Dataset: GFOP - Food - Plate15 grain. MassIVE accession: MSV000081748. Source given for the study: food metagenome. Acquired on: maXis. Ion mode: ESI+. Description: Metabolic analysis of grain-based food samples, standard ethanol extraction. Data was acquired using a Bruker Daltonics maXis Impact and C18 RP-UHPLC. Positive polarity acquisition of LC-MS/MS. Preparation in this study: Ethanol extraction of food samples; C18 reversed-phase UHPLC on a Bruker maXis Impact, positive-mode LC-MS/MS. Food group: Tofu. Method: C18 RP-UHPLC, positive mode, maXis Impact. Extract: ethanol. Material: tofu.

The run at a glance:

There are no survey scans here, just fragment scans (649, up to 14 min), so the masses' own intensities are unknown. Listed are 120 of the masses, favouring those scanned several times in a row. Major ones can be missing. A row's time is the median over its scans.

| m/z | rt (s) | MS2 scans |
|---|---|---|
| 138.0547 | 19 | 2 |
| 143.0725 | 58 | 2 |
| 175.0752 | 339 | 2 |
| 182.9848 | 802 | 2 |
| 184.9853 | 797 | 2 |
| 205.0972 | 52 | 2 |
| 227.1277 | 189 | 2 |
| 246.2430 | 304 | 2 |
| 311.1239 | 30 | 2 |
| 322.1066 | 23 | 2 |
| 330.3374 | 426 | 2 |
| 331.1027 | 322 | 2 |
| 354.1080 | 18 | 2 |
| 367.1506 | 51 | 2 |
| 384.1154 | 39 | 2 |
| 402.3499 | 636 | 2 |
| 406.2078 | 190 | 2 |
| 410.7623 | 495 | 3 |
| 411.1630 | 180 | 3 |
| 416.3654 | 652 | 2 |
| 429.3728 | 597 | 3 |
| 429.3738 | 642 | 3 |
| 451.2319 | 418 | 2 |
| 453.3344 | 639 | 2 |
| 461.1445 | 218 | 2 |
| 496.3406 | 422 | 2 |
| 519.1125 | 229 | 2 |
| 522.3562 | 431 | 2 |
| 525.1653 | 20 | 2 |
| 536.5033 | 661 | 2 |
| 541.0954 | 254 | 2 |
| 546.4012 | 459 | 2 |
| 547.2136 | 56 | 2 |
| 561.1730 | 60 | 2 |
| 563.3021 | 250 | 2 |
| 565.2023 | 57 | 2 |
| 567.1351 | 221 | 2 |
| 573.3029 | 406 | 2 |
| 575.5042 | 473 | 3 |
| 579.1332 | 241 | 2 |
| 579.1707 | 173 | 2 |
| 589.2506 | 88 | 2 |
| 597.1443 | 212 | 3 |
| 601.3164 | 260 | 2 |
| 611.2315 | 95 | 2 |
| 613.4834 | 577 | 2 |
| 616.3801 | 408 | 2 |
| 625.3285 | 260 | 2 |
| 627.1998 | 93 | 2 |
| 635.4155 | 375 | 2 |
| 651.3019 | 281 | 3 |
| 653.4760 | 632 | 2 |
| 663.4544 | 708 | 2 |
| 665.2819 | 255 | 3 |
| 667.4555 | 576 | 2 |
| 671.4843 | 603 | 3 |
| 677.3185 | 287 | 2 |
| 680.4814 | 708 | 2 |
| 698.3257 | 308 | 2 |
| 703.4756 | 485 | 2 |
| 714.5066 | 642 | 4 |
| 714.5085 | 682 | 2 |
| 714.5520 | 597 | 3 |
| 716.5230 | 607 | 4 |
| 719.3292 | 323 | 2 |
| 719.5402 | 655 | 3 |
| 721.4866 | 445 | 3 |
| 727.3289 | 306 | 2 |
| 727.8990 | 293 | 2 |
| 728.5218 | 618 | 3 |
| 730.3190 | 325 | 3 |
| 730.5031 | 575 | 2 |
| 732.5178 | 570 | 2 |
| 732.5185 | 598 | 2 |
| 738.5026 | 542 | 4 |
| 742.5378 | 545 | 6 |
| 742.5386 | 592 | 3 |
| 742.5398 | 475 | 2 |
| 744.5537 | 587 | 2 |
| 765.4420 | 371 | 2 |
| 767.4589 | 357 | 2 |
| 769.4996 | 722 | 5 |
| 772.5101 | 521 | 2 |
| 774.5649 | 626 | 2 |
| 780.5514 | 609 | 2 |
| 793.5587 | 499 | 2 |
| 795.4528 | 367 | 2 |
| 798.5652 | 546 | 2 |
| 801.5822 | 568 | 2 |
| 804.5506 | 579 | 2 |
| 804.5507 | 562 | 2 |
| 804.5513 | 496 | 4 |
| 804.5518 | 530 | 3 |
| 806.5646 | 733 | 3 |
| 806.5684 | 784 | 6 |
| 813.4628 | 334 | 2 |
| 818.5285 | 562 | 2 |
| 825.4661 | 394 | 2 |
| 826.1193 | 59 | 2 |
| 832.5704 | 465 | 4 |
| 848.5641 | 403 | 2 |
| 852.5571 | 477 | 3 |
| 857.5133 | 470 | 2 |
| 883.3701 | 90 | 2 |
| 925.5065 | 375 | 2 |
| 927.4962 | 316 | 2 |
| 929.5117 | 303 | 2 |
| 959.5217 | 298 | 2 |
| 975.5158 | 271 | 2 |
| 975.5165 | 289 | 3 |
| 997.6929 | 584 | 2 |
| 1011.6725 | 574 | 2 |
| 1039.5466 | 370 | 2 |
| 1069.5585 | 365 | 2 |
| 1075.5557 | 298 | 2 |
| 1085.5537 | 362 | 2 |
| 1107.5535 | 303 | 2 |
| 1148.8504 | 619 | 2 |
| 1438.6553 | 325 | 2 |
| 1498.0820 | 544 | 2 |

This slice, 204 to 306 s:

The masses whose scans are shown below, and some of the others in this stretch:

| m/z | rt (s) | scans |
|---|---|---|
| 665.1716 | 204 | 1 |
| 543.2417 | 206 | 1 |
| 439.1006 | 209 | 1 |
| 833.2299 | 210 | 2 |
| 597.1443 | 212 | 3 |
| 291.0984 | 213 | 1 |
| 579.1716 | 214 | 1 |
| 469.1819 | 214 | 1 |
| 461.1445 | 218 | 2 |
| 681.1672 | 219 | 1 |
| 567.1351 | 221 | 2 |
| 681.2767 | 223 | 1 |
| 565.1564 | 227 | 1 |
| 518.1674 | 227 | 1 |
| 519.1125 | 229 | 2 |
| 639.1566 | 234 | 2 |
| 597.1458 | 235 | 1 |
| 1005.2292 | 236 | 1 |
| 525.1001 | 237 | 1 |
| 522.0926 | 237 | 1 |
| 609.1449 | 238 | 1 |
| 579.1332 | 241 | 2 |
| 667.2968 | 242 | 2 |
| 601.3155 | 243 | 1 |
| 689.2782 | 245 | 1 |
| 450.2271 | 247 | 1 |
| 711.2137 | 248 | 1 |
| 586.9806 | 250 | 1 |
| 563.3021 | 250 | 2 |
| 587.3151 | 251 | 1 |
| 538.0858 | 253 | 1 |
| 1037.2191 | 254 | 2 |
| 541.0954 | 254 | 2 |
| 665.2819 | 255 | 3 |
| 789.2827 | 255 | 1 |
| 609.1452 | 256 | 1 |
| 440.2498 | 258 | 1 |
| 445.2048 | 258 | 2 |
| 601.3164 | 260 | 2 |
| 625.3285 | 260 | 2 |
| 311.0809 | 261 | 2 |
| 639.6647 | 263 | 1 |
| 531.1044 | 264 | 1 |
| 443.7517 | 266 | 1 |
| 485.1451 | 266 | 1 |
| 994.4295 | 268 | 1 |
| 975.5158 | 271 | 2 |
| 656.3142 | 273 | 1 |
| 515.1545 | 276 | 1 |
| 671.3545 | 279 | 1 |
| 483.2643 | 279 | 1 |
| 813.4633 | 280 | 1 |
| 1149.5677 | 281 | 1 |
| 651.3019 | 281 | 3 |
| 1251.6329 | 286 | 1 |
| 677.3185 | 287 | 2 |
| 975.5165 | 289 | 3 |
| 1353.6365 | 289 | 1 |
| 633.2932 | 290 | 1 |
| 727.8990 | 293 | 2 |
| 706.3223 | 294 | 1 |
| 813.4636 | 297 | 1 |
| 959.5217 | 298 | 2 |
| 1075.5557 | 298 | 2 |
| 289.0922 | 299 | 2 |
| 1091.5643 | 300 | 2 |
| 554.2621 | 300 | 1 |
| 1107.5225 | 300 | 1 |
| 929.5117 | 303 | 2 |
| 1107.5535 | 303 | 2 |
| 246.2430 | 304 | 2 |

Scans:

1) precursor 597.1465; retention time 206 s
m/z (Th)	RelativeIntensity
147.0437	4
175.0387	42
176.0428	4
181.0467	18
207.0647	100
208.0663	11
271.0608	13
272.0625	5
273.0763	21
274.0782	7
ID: Ion formula probably C26H29O16+. (p = 0.79).
Assigned peaks: 273.0763 C15H13O5+; 271.0608 C15H11O5+; 207.0647 C11H11O4+; 175.0387 C10H7O3+; 147.0437 C9H7O2+

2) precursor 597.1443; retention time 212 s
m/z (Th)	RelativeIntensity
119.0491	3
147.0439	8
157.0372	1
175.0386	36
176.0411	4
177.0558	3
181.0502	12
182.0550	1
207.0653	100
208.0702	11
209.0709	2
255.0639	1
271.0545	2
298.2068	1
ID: Ion formula probably C26H29O16+. (p = 0.79).
Assigned peaks: 207.0653 C11H11O4+; 181.0502 C9H9O4+; 175.0386 C10H7O3+; 147.0439 C9H7O2+

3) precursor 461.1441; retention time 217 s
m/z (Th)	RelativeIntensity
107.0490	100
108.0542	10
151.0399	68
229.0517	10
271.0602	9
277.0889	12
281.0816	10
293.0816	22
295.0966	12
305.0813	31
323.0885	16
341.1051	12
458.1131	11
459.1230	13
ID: Ion C23H25O10+, likely [M+H]+ of C23H24O10; structure open. A better scan would help confirm this. (p = 0.80).
Assigned peaks: 295.0966 C18H15O4+; 293.0816 C18H13O4+; 281.0816 C17H13O4+; 271.0602 C15H11O5+; 151.0399 C8H7O3+; 107.0490 C7H7O+

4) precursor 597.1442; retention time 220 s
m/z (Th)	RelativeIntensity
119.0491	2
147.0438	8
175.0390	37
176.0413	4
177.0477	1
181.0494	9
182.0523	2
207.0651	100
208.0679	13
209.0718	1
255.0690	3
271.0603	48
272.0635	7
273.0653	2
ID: Ion formula probably C26H29O16+. (p = 0.79).
Assigned peaks: 271.0603 C15H11O5+; 207.0651 C11H11O4+; 181.0494 C9H9O4+; 175.0390 C10H7O3+; 147.0438 C9H7O2+

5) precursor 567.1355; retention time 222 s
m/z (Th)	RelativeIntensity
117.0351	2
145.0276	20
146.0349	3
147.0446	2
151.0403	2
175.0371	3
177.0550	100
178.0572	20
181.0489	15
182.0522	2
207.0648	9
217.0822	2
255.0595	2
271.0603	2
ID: Ion formula probably C25H27O15+. (p = 0.66).
Structure candidates for C25H26O15 [M+H]+, most likely first: 0.13 COc1cc(C=CC(=O)OC(C(=O)O)C(O)C(O)C(OC(=O)c2cc(OC)c(O)c(OC)c2)C(=O)O)ccc1O (in silico); 0.87 something else
Assigned peaks: 207.0648 C11H11O4+; 181.0489 C9H9O4+; 177.0550 C10H9O3+; 145.0276 C9H5O2+

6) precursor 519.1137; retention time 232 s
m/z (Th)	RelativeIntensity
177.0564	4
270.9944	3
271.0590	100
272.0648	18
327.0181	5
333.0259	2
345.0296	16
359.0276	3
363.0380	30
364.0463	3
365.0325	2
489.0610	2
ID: [M+H]+ of C24H22O13; probably O=C(O)CC(=O)OCC1OC(Oc2cc(O)c3c(=O)cc(-c4ccc(O)cc4)oc3c2)C(O)C(O)C1O or a near isomer. A better scan would help confirm this. (p = 0.78).
Assigned peaks: 327.0181 C9H11O13+; 271.0590 C15H11O5+

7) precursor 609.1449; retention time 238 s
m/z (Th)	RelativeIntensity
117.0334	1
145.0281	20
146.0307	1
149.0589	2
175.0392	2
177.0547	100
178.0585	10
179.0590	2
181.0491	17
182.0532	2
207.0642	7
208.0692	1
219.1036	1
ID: Ion formula probably C27H29O16+. (p = 0.73).
Assigned peaks: 207.0642 C11H11O4+; 181.0491 C9H9O4+; 177.0547 C10H9O3+; 145.0281 C9H5O2+

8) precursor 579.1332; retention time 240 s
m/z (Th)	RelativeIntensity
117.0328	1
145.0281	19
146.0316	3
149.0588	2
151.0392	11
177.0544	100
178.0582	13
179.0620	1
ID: Ion formula probably C26H27O15+. (p = 0.79).
Assigned peaks: 177.0544 C10H9O3+; 151.0392 C8H7O3+; 145.0281 C9H5O2+

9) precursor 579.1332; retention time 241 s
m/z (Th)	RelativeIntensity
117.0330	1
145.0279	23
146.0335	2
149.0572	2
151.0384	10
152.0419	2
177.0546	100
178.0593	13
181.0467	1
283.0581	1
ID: Ion formula probably C26H27O15+. (p = 0.79).
Assigned peaks: 177.0546 C10H9O3+; 151.0384 C8H7O3+; 145.0279 C9H5O2+

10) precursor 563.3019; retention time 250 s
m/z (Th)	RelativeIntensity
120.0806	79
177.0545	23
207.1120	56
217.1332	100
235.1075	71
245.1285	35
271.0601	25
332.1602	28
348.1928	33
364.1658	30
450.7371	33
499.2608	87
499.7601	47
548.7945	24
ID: By mass alone: 120.0806 C8H10N+. Often a marker: 120.0806 (phenylalanine immonium); isomers are possible.

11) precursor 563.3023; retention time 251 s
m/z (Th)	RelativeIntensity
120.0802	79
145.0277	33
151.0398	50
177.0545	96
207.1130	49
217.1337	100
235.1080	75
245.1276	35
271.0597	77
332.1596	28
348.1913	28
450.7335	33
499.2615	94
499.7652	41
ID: By mass alone: 120.0802 C8H10N+. Often a marker: 120.0802 (phenylalanine immonium); isomers are possible.

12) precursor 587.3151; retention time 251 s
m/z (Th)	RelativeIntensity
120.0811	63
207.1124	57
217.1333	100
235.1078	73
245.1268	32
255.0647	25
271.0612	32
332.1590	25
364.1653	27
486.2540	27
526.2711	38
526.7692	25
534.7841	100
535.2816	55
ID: By mass alone: 120.0811 C8H10N+. Often a marker: 120.0811 (phenylalanine immonium); isomers are possible.

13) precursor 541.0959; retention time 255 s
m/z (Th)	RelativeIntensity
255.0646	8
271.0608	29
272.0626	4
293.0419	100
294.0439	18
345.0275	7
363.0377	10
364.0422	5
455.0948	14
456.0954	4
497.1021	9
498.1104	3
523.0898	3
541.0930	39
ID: [M+Na]+ of C24H22O13; probably Malonylgenistin, O=C(O)CC(=O)OCC1OC(Oc2cc(O)c3c(=O)c(-c4ccc(O)cc4)coc3c2)C(O)C(O)C1O or a near isomer. (p = 0.75).
Structure candidates for C24H22O13 [M+Na]+, most likely first: 0.23 Malonylgenistin, O=C(O)CC(=O)OCC1OC(Oc2cc(O)c3c(=O)c(-c4ccc(O)cc4)coc3c2)C(O)C(O)C1O; 0.16 O=C(O)CC(=O)OCC1OC(Oc2cc(O)c3c(=O)cc(-c4ccc(O)cc4)oc3c2)C(O)C(O)C1O; 0.61 something else
Assigned peaks: 541.0930 precursor; 455.0948 C21H20NaO10+ (C3H2O3 lost); 293.0419 C15H10NaO5+; 271.0608 C15H11O5+; 255.0646 C15H11O4+

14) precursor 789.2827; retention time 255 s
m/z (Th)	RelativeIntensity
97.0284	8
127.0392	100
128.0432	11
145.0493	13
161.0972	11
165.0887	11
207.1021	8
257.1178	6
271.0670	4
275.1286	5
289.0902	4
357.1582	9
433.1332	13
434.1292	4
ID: By mass alone: 127.0392 C6H7O3+, 97.0284 C5H5O2+.

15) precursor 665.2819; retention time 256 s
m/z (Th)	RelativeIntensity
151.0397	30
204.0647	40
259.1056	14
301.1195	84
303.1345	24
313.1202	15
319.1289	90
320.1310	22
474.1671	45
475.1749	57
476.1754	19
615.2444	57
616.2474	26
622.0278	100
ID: Ion formula probably C34H41N4O10+. (p = 0.63).
Assigned peaks: 615.2444 C33H35N4O8+; 475.1749 C28H27O7+; 319.1289 C16H19N2O5+; 313.1202 C20H15N3O+•; 303.1345 C16H19N2O4+; 259.1056 C11H17NO6+•; 204.0647 C11H10NO3+; 151.0397 C8H7O3+

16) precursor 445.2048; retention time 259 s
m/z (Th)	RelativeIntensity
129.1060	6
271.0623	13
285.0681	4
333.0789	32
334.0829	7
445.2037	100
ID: Tentatively 1-Octen-3-yl primeveroside, C=CC(CCCCC)OC1OC(COC2OCC(O)C(O)C2O)C(O)C(O)C1O or a related isomer (C19H34O10, [M+Na]+). (p = 0.53).
Structure candidates for C19H34O10 [M+Na]+, most likely first: 0.35 1-Octen-3-yl primeveroside, C=CC(CCCCC)OC1OC(COC2OCC(O)C(O)C2O)C(O)C(O)C1O; 0.65 something else
Assigned peaks: 445.2037 precursor; 333.0789 C11H18NaO10+

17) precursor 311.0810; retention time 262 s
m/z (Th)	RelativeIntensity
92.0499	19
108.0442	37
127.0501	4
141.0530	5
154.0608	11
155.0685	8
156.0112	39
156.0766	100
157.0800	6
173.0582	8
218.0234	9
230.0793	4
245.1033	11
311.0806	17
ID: Likely Sulfadimethoxine, COc1cc(NS(=O)(=O)c2ccc(N)cc2)nc(OC)n1 (C12H14N4O4S, [M+H]+). (p = 0.79).
Structure candidates for C12H14N4O4S [M+H]+, most likely first: 0.79 Sulfadimethoxine, COc1cc(NS(=O)(=O)c2ccc(N)cc2)nc(OC)n1; 0.09 sulphamoprine, COc1cc(OC)nc(NS(=O)(=O)c2ccc(N)cc2)n1; 0.05 Sulfadoxine, COc1ncnc(NS(=O)(=O)c2ccc(N)cc2)c1OC; 0.07 something else
Assigned peaks: 311.0806 precursor; 245.1033 C12H13N4O2+ (H2O2S lost); 218.0234 C6H8N3O4S+ (*S(=O)(=O)Nc1cc(OC)nc(OC)n1); 156.0766 C6H10N3O2+ (*Nc1cc(OC)nc(OC)n1); 156.0112 C6H6NO2S+ (*S(=O)(=O)c1ccc(N)cc1); 154.0608 C6H8N3O2+ (*Nc1cc(OC)nc(OC)n1); 127.0501 C5H7N2O2+; 108.0442 C6H6NO+; 92.0499 C6H6N+ (*c1ccc(N)cc1)

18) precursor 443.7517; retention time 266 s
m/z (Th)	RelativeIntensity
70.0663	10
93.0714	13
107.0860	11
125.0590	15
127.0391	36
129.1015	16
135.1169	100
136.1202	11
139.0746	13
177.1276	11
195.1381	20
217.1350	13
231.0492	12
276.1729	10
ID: By mass alone: 135.1169 C10H15+, 127.0391 C6H7O3+, 107.0860 C8H11+.

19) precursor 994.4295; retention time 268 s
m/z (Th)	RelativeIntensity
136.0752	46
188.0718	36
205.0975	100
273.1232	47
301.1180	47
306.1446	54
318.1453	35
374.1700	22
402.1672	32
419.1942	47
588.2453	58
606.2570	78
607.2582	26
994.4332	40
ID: Unassigned.

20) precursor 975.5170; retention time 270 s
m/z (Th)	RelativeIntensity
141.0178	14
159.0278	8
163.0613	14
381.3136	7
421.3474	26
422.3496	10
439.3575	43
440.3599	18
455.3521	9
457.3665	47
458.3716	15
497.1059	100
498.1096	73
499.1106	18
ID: Ion C48H79O20+, likely [M+H]+ of C48H78O20; structure open. (p = 0.83).
Assigned peaks: 498.1096 C32H18O6+•; 497.1059 C25H21O11+; 457.3665 C30H49O3+; 455.3521 C30H47O3+; 439.3575 C30H47O2+; 421.3474 C30H45O+; 381.3136 C27H41O+; 159.0278 C6H7O5+; 141.0178 C6H5O4+

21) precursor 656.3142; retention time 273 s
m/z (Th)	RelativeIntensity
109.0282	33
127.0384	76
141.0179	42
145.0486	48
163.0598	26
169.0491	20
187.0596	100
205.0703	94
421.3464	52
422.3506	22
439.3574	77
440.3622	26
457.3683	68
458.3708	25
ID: By mass alone: 109.0282 C6H5O2+.

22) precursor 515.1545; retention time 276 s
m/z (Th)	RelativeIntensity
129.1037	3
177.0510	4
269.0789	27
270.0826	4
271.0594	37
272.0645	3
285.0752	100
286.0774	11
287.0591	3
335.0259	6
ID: Ion formula probably C26H27O11+. (p = 0.80).
Assigned peaks: 285.0752 C16H13O5+; 271.0594 C15H11O5+

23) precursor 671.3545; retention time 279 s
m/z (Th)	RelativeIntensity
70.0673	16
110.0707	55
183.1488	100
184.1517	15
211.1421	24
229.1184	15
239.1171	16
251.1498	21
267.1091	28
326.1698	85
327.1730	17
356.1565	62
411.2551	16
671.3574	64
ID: By mass alone: 110.0707 C5H8N3+. Often a marker: 110.0707 (histidine immonium); isomers are possible.

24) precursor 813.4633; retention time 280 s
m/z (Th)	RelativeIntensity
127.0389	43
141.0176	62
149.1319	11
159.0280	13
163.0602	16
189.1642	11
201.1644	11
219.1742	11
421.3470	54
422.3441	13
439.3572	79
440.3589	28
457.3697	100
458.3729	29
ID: The ion is C42H69O15+. (p = 0.96).
Assigned peaks: 439.3572 C30H47O2+; 421.3470 C30H45O+; 219.1742 C15H23O+; 201.1644 C15H21+; 189.1642 C14H21+; 163.0602 C6H11O5+; 159.0280 C6H7O5+; 149.1319 C11H17+; 141.0176 C6H5O4+; 127.0389 C6H7O3+

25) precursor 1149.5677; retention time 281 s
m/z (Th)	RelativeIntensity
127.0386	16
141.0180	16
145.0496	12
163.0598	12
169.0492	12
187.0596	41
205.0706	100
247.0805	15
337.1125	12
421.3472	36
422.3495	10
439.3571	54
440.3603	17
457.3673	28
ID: Tentatively CC(=O)OC1C(OC2OC(C)C(O)C(O)C2O)C(C)(C)CC2C3=CCC4C5(C)CCC(OC6OC(C(=O)O)C(O)C(OC7OC(CO)C(O)C7O)C6OC6OC(CO)C(O)C(O)C6O)C(C)(C)C5CCC4(C)C3(C)CC(O)C21CO or a related isomer (C55H88O25, [M+H]+). (p = 0.51).
Assigned peaks: 457.3673 C30H49O3+; 439.3571 C30H47O2+; 421.3472 C30H45O+; 337.1125 C13H21O10+; 247.0805 C10H15O7+; 205.0706 C8H13O6+; 187.0596 C8H11O5+; 169.0492 C8H9O4+; 163.0598 C6H11O5+; 145.0496 C6H9O4+; 141.0180 C6H5O4+; 127.0386 C6H7O3+

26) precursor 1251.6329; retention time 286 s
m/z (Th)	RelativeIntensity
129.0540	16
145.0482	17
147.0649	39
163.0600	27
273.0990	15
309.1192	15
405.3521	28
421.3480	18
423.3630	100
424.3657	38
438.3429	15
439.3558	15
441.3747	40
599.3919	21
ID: Tentatively CC1OC(OC2C(OC3C(OC4C(O)C(C(=O)O)OC(OC5CCC6(C)C(CCC7(C)C6CC=C6C8CC(C)(C)CCC8(CO)C(O)CC67C)C5(C)C)C4OC4OC(CO)C(O)C(O)C4O)OC(CO)C(O)C3O)OC(C)C(O)C2O)C(O)C(O)C1O or a related isomer (C60H98O27, [M+H]+). (p = 0.51).
Assigned peaks: 439.3558 C30H47O2+; 423.3630 C30H47O+; 421.3480 C30H45O+; 405.3521 C30H45+; 163.0600 C6H11O5+; 147.0649 C6H11O4+; 129.0540 C6H9O3+

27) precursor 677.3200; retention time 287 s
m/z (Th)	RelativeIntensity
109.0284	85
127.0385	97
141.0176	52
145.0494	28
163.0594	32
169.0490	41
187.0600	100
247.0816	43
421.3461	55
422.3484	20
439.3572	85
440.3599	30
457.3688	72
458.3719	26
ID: By mass alone: 145.0494 C6H9O4+, 109.0284 C6H5O2+.

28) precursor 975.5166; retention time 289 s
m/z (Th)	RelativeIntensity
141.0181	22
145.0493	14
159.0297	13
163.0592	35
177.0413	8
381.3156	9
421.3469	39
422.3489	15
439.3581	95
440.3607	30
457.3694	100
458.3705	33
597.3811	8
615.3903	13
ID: Ion C48H79O20+, likely [M+H]+ of C48H78O20; structure open. (p = 0.94).
Assigned peaks: 615.3903 C36H55O8+; 439.3581 C30H47O2+; 421.3469 C30H45O+; 381.3156 C27H41O+; 163.0592 C6H11O5+; 145.0493 C6H9O4+; 141.0181 C6H5O4+

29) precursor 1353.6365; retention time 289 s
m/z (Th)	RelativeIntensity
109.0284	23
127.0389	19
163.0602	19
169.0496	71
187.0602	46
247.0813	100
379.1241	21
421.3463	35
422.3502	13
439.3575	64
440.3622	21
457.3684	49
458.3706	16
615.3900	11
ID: Ion C63H101O31+, likely [M+H]+ of C63H100O31; structure open. (p = 0.89).
Structure candidates for C63H100O31 [M+H]+, most likely first: 0.07 CC(=O)OCC1OC(OC2C(O)COC(OC3C(O)C(C)(C)CC4C5=CCC6C7(C)CCC(OC8OC(C(=O)O)C(O)C(O)C8OC8OC(CO)C(O)C(O)C8OC8OC(CO)C(O)C(O)C8O)C(C)(CO)C7CCC6(C)C5(C)CCC43C)C2O)C(O)C(O)C1OC(C)=O (in silico); 0.05 CC(=O)OCC1OC(OC2C(O)COC(OC3C(O)C(C)(C)CC4C5=CCC6C7(C)CCC(OC8OC(C(=O)O)C(O)C(O)C8OC8OC(CO)C(O)C(O)C8OC8OC(CO)C(O)C(O)C8O)C(C)(CO)C7CCC6(C)C5(C)CCC43C)C2O)C(O)C(OC(C)=O)C1O (in silico); 0.88 something else
Assigned peaks: 457.3684 C30H49O3+; 439.3575 C30H47O2+; 421.3463 C30H45O+; 379.1241 C15H23O11+; 247.0813 C10H15O7+; 187.0602 C8H11O5+; 169.0496 C8H9O4+; 163.0602 C6H11O5+; 127.0389 C6H7O3+; 109.0284 C6H5O2+

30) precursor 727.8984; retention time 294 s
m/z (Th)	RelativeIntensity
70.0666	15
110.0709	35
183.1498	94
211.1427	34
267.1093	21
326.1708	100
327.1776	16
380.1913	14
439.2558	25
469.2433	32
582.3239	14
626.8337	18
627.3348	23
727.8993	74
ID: By mass alone: 110.0709 C5H8N3+. Often a marker: 110.0709 (histidine immonium); isomers are possible.

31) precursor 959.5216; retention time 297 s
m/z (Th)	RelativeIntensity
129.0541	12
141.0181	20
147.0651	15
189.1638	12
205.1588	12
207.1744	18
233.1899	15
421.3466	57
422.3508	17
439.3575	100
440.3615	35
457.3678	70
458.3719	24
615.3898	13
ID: Tentatively CC1OC(OC2C(OC3C(OC4CCC5(C)C(CCC6(C)C5CC=C5C7CC(C)(CO)CC(O)C7(C)CCC56C)C4(C)CO)OC(C(=O)O)C(O)C3O)OC(CO)C(O)C2O)C(O)C(O)C1O or a related isomer (C48H78O19, [M+H]+). (p = 0.53).
Structure candidates for C48H78O19 [M+H]+, most likely first: 0.26 CC1OC(OC2C(OC3C(OC4CCC5(C)C(CCC6(C)C5CC=C5C7CC(C)(CO)CC(O)C7(C)CCC56C)C4(C)CO)OC(C(=O)O)C(O)C3O)OC(CO)C(O)C2O)C(O)C(O)C1O; 0.11 soyasaponin A3, CC1OC(OC2C(OC3C(OC4CCC5(C)C(CCC6(C)C5CC=C5C7CC(C)(C)C(O)C(O)C7(C)CCC56C)C4(C)CO)OC(C(=O)O)C(O)C3O)OC(CO)C(O)C2O)C(O)C(O)C1O; 0.05 CC1OC(OC2C(OC3C(OC4CCC5(C)C(CCC6(C)C5CC=C5C7CC(C)(CO)C(C)C(O)C7(C)CCC56C)C4CO)OC(C(=O)O)C(O)C3O)OC(CO)C(O)C2O)C(O)C(O)C1O; 0.58 something else
Assigned peaks: 615.3898 C36H55O8+; 457.3678 C30H49O3+; 439.3575 C30H47O2+; 421.3466 C30H45O+; 233.1899 C16H25O+; 207.1744 C14H23O+; 205.1588 C14H21O+; 189.1638 C14H21+; 147.0651 C6H11O4+; 141.0181 C6H5O4+; 129.0541 C6H9O3+

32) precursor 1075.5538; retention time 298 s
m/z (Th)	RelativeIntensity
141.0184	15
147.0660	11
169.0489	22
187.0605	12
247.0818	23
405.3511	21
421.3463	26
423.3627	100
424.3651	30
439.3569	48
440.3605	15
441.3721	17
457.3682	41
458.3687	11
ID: By mass alone: 141.0184 C6H5O4+.

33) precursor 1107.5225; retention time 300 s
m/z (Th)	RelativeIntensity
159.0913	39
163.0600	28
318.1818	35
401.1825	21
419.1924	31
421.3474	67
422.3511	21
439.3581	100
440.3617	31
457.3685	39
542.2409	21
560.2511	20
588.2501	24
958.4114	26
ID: By mass alone: 159.0913 C10H11N2+. Often a marker: 159.0913 (tryptophan immonium); isomers are possible.

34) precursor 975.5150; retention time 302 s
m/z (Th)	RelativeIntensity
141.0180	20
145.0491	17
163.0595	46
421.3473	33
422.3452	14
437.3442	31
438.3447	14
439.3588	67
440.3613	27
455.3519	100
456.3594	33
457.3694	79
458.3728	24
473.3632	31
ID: Ion C48H79O20+, likely [M+H]+ of C48H78O20; structure open. A better scan would help confirm this. (p = 0.89).
Assigned peaks: 473.3632 C30H49O4+; 456.3594 C30H48O3+•; 455.3519 C30H47O3+; 421.3473 C30H45O+; 163.0595 C6H11O5+; 145.0491 C6H9O4+; 141.0180 C6H5O4+

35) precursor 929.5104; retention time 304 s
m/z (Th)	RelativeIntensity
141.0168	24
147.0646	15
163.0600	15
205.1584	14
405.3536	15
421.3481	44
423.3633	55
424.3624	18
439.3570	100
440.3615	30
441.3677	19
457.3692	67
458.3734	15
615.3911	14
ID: Ion C47H77O18+, likely [M+H]+ of C47H76O18; structure open. (p = 0.95).
Structure candidates for C47H76O18 [M+H]+, most likely first: 0.28 CC1OC(OC2C(OC3C(OC4CCC5(C)C(CCC6(C)C5CC=C5C7CC(C)(CO)CC(O)C7(C)CCC56C)C4(C)CO)OC(C(=O)O)C(O)C3O)OCC(O)C2O)C(O)C(O)C1O; 0.03 CC1OC(OC2C(OC3C(OC4CCC5(C)C(CCC6(C)C5CC=C5C7CC(C)(C)C(O)C(O)C7(C)CCC56C)C4(C)CO)OC(C(=O)O)C(O)C3O)OCC(O)C2O)C(O)C(O)C1O; 0.69 something else
Assigned peaks: 615.3911 C36H55O8+; 457.3692 C30H49O3+; 439.3570 C30H47O2+; 423.3633 C30H47O+; 205.1584 C14H21O+; 163.0600 C6H11O5+; 147.0646 C6H11O4+

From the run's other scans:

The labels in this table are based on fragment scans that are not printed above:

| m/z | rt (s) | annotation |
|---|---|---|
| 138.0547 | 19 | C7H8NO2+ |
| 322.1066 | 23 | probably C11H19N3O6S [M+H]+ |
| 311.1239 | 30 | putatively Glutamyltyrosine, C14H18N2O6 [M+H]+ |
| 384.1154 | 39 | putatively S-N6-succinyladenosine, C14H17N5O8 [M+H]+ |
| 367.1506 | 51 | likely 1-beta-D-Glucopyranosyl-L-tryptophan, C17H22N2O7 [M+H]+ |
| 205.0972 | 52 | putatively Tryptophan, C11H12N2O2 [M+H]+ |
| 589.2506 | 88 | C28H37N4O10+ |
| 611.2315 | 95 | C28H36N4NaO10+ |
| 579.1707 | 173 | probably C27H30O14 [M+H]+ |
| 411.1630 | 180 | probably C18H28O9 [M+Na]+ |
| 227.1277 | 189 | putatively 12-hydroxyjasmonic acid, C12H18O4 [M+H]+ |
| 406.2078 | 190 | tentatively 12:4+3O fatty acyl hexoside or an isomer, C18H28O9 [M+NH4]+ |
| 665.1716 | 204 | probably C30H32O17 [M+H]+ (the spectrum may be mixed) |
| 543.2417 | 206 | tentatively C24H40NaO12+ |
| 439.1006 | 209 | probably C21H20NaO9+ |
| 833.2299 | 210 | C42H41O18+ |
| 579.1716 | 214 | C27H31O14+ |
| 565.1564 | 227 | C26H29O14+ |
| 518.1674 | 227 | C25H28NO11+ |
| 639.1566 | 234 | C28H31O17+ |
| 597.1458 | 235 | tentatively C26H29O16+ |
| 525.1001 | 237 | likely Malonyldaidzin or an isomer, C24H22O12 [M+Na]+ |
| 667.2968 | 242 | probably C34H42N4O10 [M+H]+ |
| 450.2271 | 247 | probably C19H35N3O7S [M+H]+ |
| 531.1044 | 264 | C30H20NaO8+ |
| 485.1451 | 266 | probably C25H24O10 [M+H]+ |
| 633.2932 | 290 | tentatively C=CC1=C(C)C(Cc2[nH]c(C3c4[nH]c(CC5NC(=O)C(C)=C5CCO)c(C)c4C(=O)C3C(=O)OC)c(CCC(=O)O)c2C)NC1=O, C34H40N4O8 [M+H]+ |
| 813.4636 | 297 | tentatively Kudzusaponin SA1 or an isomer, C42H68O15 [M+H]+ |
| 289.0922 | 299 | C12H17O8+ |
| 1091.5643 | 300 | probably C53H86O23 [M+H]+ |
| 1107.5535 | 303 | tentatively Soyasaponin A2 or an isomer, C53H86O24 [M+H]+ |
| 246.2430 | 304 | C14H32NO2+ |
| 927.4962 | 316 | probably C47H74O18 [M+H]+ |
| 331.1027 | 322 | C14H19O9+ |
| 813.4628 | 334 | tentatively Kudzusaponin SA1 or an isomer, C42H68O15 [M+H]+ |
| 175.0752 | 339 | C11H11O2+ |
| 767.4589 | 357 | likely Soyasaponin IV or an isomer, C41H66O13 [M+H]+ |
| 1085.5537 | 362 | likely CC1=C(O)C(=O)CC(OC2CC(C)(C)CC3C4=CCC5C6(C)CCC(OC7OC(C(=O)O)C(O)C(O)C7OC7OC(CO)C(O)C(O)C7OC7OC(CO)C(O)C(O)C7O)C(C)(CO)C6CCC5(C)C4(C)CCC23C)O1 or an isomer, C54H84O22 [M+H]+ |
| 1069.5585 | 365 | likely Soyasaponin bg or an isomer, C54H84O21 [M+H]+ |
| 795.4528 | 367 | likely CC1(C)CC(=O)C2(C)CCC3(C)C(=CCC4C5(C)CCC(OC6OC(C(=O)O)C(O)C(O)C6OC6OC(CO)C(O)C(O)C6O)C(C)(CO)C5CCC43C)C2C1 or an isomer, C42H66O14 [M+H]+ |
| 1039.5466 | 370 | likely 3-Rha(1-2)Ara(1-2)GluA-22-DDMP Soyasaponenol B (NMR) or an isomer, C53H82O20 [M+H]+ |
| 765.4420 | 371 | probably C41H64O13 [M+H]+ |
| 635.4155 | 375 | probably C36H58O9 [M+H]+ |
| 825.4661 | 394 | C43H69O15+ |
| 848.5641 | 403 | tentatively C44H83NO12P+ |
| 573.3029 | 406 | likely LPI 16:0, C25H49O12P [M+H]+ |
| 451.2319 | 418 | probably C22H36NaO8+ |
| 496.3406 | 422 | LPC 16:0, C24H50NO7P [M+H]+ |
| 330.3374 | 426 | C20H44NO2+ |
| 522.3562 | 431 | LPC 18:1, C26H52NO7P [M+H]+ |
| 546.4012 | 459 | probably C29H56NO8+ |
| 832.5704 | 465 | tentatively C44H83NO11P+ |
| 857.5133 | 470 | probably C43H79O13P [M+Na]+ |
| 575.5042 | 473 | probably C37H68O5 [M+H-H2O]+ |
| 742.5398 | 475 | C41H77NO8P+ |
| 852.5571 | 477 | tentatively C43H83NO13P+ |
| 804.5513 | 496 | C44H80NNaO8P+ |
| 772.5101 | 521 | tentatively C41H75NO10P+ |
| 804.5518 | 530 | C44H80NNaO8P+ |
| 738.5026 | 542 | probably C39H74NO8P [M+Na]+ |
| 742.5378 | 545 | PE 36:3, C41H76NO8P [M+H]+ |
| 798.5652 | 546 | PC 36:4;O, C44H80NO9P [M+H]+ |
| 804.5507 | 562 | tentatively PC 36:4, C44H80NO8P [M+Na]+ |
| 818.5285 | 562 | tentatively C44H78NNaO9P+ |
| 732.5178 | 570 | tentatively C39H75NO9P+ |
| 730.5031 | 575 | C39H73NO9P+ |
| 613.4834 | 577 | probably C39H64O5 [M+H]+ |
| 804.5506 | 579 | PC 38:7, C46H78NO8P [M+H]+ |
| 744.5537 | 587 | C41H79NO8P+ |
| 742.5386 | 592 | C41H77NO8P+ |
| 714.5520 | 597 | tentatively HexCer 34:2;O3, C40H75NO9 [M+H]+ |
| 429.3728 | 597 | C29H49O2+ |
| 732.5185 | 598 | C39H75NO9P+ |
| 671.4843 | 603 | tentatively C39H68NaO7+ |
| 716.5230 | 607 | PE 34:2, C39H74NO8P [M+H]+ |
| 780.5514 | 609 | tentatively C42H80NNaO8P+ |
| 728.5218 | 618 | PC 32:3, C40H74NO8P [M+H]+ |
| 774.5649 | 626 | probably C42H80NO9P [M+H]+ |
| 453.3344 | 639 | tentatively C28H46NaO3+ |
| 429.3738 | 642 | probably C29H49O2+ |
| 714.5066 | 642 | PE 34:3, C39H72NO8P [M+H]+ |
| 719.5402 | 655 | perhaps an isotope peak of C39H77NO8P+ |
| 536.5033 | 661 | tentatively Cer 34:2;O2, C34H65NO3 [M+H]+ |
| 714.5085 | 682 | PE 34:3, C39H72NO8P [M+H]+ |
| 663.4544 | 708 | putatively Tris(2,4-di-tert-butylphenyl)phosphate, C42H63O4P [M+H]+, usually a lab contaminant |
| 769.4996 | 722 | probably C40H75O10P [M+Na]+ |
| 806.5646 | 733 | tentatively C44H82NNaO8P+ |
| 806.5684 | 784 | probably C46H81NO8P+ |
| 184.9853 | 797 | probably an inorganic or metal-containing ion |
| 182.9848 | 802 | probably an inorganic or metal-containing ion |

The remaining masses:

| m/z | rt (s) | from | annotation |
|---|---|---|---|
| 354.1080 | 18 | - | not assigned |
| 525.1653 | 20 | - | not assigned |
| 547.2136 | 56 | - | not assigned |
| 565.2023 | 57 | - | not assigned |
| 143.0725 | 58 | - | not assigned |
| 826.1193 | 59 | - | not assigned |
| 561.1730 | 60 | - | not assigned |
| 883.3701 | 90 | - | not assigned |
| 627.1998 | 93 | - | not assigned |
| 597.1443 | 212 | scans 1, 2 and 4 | tentatively C26H29O16+ |
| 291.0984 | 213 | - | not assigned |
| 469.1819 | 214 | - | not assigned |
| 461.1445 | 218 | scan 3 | probably C23H24O10 [M+H]+ |
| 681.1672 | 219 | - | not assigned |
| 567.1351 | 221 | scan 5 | tentatively C25H27O15+ |
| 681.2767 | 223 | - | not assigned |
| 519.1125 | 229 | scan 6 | likely O=C(O)CC(=O)OCC1OC(Oc2cc(O)c3c(=O)cc(-c4ccc(O)cc4)oc3c2)C(O)C(O)C1O or an isomer, C24H22O13 [M+H]+ |
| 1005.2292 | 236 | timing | probably [2M+H]+ of the molecule that gives 525.1001 (likely Malonyldaidzin or an isomer) |
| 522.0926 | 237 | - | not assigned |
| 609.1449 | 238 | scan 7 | tentatively C27H29O16+ |
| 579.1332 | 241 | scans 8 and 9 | tentatively C26H27O15+ |
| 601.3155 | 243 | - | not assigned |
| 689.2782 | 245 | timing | probably [M+Na]+ of the molecule that gives 667.2968 (C34H42N4O10) |
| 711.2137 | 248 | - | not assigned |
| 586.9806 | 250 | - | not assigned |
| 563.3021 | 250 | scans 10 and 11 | not assigned |
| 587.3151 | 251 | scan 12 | not assigned |
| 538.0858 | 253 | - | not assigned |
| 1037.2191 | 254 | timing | probably [2M+H]+ of the molecule that gives 541.0954 (likely Malonylgenistin or an isomer) |
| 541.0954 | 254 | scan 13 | likely Malonylgenistin or an isomer, C24H22O13 [M+Na]+ |
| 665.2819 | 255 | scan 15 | tentatively C34H41N4O10+ |
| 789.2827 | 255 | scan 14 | not assigned |
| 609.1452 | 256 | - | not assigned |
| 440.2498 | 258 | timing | probably [M+NH4]+ of the molecule that gives 445.2048 (tentatively 1-Octen-3-yl primeveroside or an isomer) |
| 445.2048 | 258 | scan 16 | tentatively 1-Octen-3-yl primeveroside or an isomer, C19H34O10 [M+Na]+ |
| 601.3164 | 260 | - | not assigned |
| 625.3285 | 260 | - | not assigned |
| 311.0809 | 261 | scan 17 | likely Sulfadimethoxine, C12H14N4O4S [M+H]+, often an added standard |
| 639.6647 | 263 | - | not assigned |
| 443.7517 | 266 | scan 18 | not assigned |
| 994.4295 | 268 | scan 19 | not assigned |
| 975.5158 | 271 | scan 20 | probably C48H78O20 [M+H]+ |
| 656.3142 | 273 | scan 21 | not assigned |
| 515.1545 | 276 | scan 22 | tentatively C26H27O11+ |
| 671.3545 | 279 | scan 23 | not assigned |
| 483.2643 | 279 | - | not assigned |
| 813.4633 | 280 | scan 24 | C42H69O15+ |
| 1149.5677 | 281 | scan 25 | tentatively CC(=O)OC1C(OC2OC(C)C(O)C(O)C2O)C(C)(C)CC2C3=CCC4C5(C)CCC(OC6OC(C(=O)O)C(O)C(OC7OC(CO)C(O)C7O)C6OC6OC(CO)C(O)C(O)C6O)C(C)(C)C5CCC4(C)C3(C)CC(O)C21CO or an isomer, C55H88O25 [M+H]+ |
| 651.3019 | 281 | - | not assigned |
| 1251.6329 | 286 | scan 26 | tentatively CC1OC(OC2C(OC3C(OC4C(O)C(C(=O)O)OC(OC5CCC6(C)C(CCC7(C)C6CC=C6C8CC(C)(C)CCC8(CO)C(O)CC67C)C5(C)C)C4OC4OC(CO)C(O)C(O)C4O)OC(CO)C(O)C3O)OC(C)C(O)C2O)C(O)C(O)C1O or an isomer, C60H98O27 [M+H]+ |
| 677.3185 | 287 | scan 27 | not assigned |
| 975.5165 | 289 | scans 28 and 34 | probably C48H78O20 [M+H]+ |
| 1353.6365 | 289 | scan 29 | probably C63H100O31 [M+H]+ |
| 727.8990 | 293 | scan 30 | not assigned |
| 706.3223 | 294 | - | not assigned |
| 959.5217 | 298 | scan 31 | tentatively CC1OC(OC2C(OC3C(OC4CCC5(C)C(CCC6(C)C5CC=C5C7CC(C)(CO)CC(O)C7(C)CCC56C)C4(C)CO)OC(C(=O)O)C(O)C3O)OC(CO)C(O)C2O)C(O)C(O)C1O or an isomer, C48H78O19 [M+H]+ |
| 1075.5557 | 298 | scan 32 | not assigned |
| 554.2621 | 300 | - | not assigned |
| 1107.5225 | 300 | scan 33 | not assigned |
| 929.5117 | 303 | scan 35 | probably C47H76O18 [M+H]+ |
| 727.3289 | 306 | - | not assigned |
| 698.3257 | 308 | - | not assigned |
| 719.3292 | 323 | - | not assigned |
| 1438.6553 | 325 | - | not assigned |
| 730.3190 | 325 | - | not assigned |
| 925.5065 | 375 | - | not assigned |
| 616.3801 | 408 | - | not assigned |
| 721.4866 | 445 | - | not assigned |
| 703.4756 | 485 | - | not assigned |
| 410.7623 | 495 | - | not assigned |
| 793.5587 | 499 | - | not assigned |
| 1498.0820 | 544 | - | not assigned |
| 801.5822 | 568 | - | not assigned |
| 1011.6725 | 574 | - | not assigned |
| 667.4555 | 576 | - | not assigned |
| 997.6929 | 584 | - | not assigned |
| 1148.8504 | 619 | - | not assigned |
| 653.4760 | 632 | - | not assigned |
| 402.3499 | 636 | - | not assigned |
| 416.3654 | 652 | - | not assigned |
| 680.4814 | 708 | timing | probably [M+NH4]+ of the molecule that gives 663.4544 (putatively Tris(2,4-di-tert-butylphenyl)phosphate), usually a lab contaminant |

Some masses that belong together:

- At 237 s, 2 masses probably come from one molecule, likely Malonyldaidzin or an isomer (C24H22O12): 525.1001 [M+Na]+ and 1005.2292 [2M+H]+.
- At 242 s, 2 masses probably come from one molecule, C34H42N4O10: 667.2968 [M+H]+ and 689.2782 [M+Na]+.
- At 254 s, 2 masses probably come from one molecule, likely Malonylgenistin or an isomer (C24H22O13): 541.0954 [M+Na]+ and 1037.2191 [2M+H]+.
- At 258 s, 2 masses probably come from one molecule, tentatively 1-Octen-3-yl primeveroside or an isomer (C19H34O10): 445.2048 [M+Na]+ and 440.2498 [M+NH4]+.
- At 708 s, 2 masses probably come from one molecule, putatively Tris(2,4-di-tert-butylphenyl)phosphate (C42H63O4P), usually a lab contaminant: 663.4544 [M+H]+ and 680.4814 [M+NH4]+.